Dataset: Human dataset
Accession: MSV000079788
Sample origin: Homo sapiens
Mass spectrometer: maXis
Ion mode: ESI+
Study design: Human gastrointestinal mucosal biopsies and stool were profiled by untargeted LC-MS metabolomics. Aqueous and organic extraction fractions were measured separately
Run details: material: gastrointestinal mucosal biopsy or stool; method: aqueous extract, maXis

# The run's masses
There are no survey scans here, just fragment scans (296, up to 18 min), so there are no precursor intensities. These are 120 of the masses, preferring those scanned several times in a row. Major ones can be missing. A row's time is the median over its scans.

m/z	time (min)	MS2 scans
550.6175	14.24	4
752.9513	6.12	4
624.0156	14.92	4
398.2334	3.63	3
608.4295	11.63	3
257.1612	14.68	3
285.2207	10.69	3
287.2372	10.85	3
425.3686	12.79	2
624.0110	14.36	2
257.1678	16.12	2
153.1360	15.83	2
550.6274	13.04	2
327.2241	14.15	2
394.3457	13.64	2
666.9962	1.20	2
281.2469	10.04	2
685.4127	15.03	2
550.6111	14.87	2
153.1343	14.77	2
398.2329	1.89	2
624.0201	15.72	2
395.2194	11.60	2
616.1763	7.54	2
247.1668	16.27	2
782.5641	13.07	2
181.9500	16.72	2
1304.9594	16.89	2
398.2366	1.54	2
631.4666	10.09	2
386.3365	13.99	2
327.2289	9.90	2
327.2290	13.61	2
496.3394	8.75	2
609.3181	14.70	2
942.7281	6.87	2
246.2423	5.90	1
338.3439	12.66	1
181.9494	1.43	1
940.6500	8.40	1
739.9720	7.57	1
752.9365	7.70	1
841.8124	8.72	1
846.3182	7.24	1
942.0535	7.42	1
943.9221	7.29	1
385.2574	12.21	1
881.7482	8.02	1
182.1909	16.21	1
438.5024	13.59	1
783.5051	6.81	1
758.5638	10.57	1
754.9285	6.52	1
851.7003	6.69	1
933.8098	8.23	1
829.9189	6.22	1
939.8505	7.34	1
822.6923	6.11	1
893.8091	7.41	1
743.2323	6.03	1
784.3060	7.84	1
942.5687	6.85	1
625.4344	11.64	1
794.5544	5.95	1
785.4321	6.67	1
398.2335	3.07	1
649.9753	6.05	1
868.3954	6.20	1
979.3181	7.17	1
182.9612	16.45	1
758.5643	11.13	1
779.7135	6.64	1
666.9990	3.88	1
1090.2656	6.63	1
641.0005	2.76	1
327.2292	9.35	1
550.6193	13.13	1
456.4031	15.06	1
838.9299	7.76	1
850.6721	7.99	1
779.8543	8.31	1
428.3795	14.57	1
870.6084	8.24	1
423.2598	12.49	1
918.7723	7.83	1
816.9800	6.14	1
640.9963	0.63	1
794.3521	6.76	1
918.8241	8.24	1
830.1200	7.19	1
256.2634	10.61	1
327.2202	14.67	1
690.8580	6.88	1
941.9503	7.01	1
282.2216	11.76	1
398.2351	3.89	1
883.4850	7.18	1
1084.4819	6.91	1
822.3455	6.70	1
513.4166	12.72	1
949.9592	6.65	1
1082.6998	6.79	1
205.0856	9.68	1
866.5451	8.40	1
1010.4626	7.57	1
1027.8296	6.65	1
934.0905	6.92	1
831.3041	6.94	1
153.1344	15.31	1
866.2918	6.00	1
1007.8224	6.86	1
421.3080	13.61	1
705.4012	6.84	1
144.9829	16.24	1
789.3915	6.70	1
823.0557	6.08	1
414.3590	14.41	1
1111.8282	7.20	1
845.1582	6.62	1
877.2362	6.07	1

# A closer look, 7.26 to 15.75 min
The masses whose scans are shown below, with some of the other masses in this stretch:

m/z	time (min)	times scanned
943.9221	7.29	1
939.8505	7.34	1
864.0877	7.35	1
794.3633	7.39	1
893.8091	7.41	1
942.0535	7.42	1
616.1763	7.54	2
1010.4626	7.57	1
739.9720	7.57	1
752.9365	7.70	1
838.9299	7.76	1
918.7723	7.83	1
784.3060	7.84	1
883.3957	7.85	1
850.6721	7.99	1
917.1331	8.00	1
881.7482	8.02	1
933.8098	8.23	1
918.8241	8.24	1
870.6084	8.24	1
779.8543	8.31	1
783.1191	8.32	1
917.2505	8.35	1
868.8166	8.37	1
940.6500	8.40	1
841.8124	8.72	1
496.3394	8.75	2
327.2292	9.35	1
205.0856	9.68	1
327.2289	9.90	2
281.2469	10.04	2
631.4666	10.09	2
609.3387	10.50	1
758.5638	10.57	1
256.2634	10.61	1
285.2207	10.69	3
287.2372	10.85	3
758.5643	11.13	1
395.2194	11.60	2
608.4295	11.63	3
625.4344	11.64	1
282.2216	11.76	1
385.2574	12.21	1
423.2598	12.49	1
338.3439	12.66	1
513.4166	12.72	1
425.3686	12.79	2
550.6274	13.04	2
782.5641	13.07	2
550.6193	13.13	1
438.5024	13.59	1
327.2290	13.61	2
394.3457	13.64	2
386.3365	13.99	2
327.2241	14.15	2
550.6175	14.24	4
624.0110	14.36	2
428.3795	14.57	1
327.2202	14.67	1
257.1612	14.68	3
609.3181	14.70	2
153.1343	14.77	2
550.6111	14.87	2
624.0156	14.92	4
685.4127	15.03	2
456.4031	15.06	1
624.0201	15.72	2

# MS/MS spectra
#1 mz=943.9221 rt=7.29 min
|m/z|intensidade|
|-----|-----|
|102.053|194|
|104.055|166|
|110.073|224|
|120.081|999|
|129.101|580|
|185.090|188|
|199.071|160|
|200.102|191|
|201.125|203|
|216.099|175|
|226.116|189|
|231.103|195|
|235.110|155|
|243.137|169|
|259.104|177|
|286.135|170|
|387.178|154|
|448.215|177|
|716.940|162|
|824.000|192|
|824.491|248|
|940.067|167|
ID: No annotation.

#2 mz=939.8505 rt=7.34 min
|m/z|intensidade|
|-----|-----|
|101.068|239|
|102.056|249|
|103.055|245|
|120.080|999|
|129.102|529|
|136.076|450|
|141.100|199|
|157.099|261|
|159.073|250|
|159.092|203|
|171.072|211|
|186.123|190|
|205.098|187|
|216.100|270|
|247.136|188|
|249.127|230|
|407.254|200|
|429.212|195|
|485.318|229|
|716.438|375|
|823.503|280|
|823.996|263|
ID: By mass alone: 136.076 C8H10NO+, 103.055 C8H7+. Commonly read as 136.076 (tyrosine immonium), though other structures fit.

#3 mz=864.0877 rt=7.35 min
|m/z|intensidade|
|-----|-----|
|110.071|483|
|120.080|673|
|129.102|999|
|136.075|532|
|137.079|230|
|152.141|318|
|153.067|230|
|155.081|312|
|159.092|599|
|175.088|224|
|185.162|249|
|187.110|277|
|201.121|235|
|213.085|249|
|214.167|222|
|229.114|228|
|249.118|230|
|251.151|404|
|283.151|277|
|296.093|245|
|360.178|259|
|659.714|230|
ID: Unassigned.

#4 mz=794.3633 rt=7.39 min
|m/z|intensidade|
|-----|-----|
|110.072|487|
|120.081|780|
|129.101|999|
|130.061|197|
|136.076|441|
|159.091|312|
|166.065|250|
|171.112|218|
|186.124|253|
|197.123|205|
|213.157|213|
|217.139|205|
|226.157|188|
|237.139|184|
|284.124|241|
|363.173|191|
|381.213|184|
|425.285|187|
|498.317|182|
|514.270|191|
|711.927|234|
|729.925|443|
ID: By mass alone: 136.076 C8H10NO+. Commonly read as 136.076 (tyrosine immonium), though other structures fit.

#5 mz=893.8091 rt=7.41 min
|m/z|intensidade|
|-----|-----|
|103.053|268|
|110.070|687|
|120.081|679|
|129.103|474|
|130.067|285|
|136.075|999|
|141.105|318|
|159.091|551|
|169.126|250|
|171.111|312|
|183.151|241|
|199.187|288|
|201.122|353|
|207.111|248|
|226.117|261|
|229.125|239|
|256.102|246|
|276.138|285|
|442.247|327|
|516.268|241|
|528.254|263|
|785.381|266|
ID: No confident match or formula.

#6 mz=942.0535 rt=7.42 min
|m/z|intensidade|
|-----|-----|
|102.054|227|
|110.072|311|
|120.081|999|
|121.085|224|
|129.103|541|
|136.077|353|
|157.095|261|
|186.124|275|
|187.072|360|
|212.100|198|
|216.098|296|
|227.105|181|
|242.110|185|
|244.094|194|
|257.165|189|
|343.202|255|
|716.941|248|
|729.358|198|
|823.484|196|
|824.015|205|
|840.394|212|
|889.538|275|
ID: By mass alone: 102.054 C4H8NO2+.

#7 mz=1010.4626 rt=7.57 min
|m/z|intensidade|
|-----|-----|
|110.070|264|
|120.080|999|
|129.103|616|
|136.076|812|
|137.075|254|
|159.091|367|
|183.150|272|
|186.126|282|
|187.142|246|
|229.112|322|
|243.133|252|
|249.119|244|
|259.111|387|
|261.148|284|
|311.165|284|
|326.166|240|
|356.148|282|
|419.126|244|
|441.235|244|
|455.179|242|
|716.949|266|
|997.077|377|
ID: Unknown.

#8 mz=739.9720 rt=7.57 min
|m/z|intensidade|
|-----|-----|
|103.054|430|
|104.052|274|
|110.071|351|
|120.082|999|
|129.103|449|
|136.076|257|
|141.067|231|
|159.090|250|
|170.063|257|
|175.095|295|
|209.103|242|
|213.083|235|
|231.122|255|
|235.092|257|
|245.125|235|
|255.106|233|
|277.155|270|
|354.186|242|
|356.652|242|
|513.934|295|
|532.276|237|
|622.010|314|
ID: By mass alone: 103.054 C8H7+.

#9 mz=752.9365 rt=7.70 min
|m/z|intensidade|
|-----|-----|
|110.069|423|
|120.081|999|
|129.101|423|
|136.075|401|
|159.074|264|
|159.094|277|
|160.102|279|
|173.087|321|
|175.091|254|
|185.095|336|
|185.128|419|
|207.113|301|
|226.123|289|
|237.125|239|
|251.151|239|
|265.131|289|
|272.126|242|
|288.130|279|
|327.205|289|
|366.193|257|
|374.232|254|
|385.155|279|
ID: Not annotated.

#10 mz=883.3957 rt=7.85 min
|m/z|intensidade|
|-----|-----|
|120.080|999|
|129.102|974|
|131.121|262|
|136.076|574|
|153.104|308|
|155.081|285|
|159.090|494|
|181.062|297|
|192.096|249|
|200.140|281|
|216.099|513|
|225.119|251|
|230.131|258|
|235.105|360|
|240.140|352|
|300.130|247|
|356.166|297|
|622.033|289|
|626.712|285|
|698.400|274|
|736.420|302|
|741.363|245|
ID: Tentative composition C45H55N8O11+.
Peak assignments: 136.076 C8H10NO+ | 155.081 C7H11N2O2+ | 159.090 C10H11N2+ | 181.062 C8H9N2O3+ | 736.420 C42H54N7O5+

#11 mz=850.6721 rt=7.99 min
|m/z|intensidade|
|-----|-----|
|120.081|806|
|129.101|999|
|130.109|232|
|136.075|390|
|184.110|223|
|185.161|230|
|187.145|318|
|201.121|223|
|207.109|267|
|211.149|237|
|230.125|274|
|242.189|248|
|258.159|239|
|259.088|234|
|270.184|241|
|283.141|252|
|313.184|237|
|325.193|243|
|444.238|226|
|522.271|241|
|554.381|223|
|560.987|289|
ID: Not annotated.

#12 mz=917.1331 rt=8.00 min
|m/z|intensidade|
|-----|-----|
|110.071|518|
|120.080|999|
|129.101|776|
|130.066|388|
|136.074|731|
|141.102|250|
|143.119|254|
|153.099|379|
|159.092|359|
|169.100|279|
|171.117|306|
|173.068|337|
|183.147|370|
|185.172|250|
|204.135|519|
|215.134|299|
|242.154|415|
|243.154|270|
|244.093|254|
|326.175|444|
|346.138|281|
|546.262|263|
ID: By mass alone: 171.117 C13H15+, 143.119 C7H15N2O+.

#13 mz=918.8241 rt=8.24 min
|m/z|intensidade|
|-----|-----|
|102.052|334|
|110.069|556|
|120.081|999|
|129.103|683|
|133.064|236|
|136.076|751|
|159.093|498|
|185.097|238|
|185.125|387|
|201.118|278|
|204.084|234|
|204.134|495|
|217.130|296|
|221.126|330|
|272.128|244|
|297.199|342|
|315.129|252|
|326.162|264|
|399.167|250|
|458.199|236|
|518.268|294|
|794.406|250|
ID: By mass alone: 136.076 C8H10NO+. Commonly read as 136.076 (tyrosine immonium), though other structures fit.

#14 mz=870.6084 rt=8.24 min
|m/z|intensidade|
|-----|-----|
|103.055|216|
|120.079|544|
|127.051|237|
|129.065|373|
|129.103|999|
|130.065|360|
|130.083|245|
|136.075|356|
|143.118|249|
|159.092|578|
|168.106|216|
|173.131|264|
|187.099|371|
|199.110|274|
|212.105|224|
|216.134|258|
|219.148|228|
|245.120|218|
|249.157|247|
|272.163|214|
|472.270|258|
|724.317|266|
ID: By mass alone: 130.065 C9H8N+. Commonly read as 130.065 (indole methylene), though other structures fit.

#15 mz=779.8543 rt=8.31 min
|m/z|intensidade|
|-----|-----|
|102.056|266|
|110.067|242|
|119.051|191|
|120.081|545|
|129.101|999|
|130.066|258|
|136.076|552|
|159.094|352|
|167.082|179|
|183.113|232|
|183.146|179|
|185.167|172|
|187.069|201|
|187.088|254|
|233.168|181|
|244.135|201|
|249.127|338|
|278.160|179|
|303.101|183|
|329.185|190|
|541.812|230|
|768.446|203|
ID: By mass alone: 136.076 C8H10NO+, 130.066 C9H8N+, 102.056 C4H8NO2+. Commonly read as 136.076 (tyrosine immonium), 130.066 (indole methylene), though other structures fit.

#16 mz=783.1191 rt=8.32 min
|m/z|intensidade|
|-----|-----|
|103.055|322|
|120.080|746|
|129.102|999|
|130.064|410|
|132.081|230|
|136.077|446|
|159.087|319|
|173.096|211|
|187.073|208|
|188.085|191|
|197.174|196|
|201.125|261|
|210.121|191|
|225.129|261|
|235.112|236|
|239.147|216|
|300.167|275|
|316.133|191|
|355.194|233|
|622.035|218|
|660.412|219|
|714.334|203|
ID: By mass alone: 136.077 C8H10NO+, 132.081 C9H10N+. Commonly read as 136.077 (tyrosine immonium), though other structures fit.

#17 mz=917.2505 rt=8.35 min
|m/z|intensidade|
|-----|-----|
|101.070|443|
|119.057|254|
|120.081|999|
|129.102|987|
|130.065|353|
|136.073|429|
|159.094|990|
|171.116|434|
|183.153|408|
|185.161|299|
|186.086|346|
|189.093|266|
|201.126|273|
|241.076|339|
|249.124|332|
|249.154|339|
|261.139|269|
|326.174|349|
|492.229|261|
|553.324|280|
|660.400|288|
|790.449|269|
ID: By mass alone: 171.116 C13H15+, 130.065 C9H8N+, 101.070 C4H9N2O+. Commonly read as 130.065 (indole methylene), though other structures fit.

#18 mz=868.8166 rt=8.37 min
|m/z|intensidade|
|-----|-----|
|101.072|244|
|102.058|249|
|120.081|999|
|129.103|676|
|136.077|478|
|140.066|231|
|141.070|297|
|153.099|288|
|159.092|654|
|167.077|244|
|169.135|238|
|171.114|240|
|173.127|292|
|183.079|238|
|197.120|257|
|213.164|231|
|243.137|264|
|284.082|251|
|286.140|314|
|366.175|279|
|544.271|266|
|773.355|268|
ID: By mass alone: 141.070 C11H9+, 136.077 C8H10NO+, 101.072 C4H9N2O+. Commonly read as 136.077 (tyrosine immonium), though other structures fit.

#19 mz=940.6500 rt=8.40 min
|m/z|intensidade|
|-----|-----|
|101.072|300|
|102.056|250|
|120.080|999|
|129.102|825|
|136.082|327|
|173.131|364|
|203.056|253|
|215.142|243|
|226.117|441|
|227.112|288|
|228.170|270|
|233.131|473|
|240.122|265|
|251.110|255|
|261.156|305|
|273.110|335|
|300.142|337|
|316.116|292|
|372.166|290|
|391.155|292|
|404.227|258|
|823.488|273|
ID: By mass alone: 101.072 C4H9N2O+.

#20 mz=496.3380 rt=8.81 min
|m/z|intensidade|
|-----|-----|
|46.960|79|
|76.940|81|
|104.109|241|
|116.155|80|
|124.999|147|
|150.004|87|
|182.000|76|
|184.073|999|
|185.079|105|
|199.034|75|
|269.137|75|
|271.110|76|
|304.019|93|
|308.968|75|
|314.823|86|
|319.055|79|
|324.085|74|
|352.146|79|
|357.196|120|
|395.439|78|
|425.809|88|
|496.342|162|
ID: Ion formula C24H51NO7P+; adduct and structure open. Class: Glycerophospholipids.
Peak assignments: 124.999 C2H6O4P+ | 184.073 C5H15NO4P+ | 496.342 C24H51NO7P+ precursor

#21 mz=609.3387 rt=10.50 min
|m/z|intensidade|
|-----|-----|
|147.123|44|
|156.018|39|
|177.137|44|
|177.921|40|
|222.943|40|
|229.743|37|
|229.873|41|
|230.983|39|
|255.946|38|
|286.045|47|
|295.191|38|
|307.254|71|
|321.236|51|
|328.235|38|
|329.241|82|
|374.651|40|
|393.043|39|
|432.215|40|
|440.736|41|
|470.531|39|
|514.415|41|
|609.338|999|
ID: Tentative composition C34H50NaO8+. This ion alone may not settle the call.

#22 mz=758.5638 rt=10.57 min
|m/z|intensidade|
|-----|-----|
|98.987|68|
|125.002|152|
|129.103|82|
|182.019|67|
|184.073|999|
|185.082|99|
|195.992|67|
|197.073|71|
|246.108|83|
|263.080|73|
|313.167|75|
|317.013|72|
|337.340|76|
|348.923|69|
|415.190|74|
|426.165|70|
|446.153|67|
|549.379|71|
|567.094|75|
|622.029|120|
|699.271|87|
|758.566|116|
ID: Lipid: PC 34:2 (C42H80NO8P, [M+H]+).
Peak assignments: 184.073 C5H15NO4P+ | 246.108 C7H21NO6P+ | 758.566 C42H81NO8P+ precursor

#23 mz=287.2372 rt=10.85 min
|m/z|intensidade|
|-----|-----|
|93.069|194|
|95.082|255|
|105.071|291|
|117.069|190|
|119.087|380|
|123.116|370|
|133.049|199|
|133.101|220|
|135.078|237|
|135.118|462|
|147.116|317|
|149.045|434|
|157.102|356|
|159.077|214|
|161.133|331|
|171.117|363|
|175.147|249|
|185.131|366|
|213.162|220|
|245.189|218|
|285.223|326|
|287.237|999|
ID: Ion formula C20H31O+; adduct and structure open.
Peak assignments: 93.069 C7H9+ | 105.071 C8H9+ | 117.069 C9H9+ | 123.116 C9H15+ | 133.101 C10H13+ | 135.118 C10H15+ | 147.116 C11H15+ | 157.102 C12H13+ | 161.133 C12H17+ | 171.117 C13H15+ | 175.147 C13H19+ | 185.131 C14H17+ | 213.162 C16H21+ | 245.189 C17H25O+ | 287.237 C20H31O+ precursor

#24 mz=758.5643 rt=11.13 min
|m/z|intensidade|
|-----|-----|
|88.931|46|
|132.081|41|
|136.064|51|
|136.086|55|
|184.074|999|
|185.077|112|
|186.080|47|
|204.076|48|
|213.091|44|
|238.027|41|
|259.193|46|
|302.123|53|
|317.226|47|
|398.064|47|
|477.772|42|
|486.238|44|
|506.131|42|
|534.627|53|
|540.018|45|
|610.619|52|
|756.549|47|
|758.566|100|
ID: PC 34:2, C42H80NO8P, [M+H]+; phosphatidylcholine by its class-specific fragments. Only the total of carbons and double bonds is known.
Peak assignments: 132.081 C9H10N+ | 204.076 C8H15NO3P+ | 213.091 C14H13O2+ | 317.226 C24H29+ | 758.566 C42H81NO8P+ precursor

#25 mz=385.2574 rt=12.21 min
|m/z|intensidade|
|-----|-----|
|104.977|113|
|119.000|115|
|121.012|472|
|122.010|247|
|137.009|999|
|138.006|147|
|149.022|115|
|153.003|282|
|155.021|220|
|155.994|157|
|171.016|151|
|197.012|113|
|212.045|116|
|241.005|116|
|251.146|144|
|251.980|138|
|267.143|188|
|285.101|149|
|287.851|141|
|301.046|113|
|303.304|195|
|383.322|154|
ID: Tentative composition C21H37O6+. Much of the strong signal is not assigned to this ion.

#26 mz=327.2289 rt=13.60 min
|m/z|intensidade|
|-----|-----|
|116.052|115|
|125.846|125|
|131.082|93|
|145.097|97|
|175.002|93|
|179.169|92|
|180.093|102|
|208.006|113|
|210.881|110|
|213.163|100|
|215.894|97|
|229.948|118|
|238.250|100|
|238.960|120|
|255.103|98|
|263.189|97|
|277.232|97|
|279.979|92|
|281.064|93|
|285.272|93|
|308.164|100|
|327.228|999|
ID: Tentative composition C22H31O2+. This scan alone may not settle the call.

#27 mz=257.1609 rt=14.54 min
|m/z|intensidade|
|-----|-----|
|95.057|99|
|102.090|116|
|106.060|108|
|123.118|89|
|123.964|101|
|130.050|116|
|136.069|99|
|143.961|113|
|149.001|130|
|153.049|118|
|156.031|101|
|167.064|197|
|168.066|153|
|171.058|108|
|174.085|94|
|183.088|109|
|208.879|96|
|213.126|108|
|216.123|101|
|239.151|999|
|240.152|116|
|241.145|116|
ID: Ranked ion formulas (unconfirmed): C11H21N4O3+ 0.18. Mass differences fit H2O to 239.151.

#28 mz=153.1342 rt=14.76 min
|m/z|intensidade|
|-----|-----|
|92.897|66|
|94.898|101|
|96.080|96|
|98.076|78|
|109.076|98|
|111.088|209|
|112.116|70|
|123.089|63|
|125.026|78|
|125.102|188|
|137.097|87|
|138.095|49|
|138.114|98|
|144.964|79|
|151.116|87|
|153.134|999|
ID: Mass differences fit C3H6 to 111.088.

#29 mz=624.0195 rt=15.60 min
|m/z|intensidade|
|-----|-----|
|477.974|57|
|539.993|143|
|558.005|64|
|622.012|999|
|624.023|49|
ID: Likely inorganic or metal-containing ion.

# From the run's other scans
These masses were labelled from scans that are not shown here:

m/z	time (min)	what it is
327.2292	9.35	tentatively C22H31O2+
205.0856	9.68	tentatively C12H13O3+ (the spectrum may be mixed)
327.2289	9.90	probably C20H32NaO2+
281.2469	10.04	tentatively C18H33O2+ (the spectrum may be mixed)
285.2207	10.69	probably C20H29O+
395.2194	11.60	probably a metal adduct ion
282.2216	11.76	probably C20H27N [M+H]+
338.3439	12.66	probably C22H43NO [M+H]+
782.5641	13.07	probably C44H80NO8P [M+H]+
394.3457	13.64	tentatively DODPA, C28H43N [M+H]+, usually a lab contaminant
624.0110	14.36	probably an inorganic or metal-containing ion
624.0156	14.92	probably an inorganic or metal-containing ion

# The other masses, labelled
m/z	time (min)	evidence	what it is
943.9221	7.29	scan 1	unknown
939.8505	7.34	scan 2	unknown
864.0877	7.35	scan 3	unknown
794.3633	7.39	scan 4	unknown
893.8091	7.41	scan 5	unknown
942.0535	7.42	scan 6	unknown
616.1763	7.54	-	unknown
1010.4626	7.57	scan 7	unknown
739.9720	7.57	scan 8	unknown
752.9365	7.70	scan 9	unknown
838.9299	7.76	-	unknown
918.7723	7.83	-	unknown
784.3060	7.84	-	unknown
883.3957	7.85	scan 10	tentatively C45H55N8O11+
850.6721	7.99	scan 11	unknown
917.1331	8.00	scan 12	unknown
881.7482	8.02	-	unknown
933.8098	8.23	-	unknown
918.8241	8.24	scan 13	unknown
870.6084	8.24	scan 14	unknown
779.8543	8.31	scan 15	unknown
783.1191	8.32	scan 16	unknown
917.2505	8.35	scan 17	unknown
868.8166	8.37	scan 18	unknown
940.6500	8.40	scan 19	unknown
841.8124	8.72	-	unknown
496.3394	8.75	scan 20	C24H51NO7P+
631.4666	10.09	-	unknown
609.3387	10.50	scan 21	tentatively C34H50NaO8+
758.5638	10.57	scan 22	PC 34:2, C42H80NO8P [M+H]+
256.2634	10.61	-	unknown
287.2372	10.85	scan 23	C20H31O+
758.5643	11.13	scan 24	PC 34:2, C42H80NO8P [M+H]+
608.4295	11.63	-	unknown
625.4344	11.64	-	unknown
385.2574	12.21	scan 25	tentatively C21H37O6+ (the spectrum may be mixed)
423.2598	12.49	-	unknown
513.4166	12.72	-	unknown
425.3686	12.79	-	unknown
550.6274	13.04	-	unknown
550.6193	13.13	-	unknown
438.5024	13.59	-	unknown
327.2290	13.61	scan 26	tentatively C22H31O2+
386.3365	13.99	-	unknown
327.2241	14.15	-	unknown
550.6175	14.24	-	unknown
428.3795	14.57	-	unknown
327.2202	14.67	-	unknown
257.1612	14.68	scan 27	unknown
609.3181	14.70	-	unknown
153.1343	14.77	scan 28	unknown
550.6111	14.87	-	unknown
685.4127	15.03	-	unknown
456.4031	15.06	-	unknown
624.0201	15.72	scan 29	probably an inorganic or metal-containing ion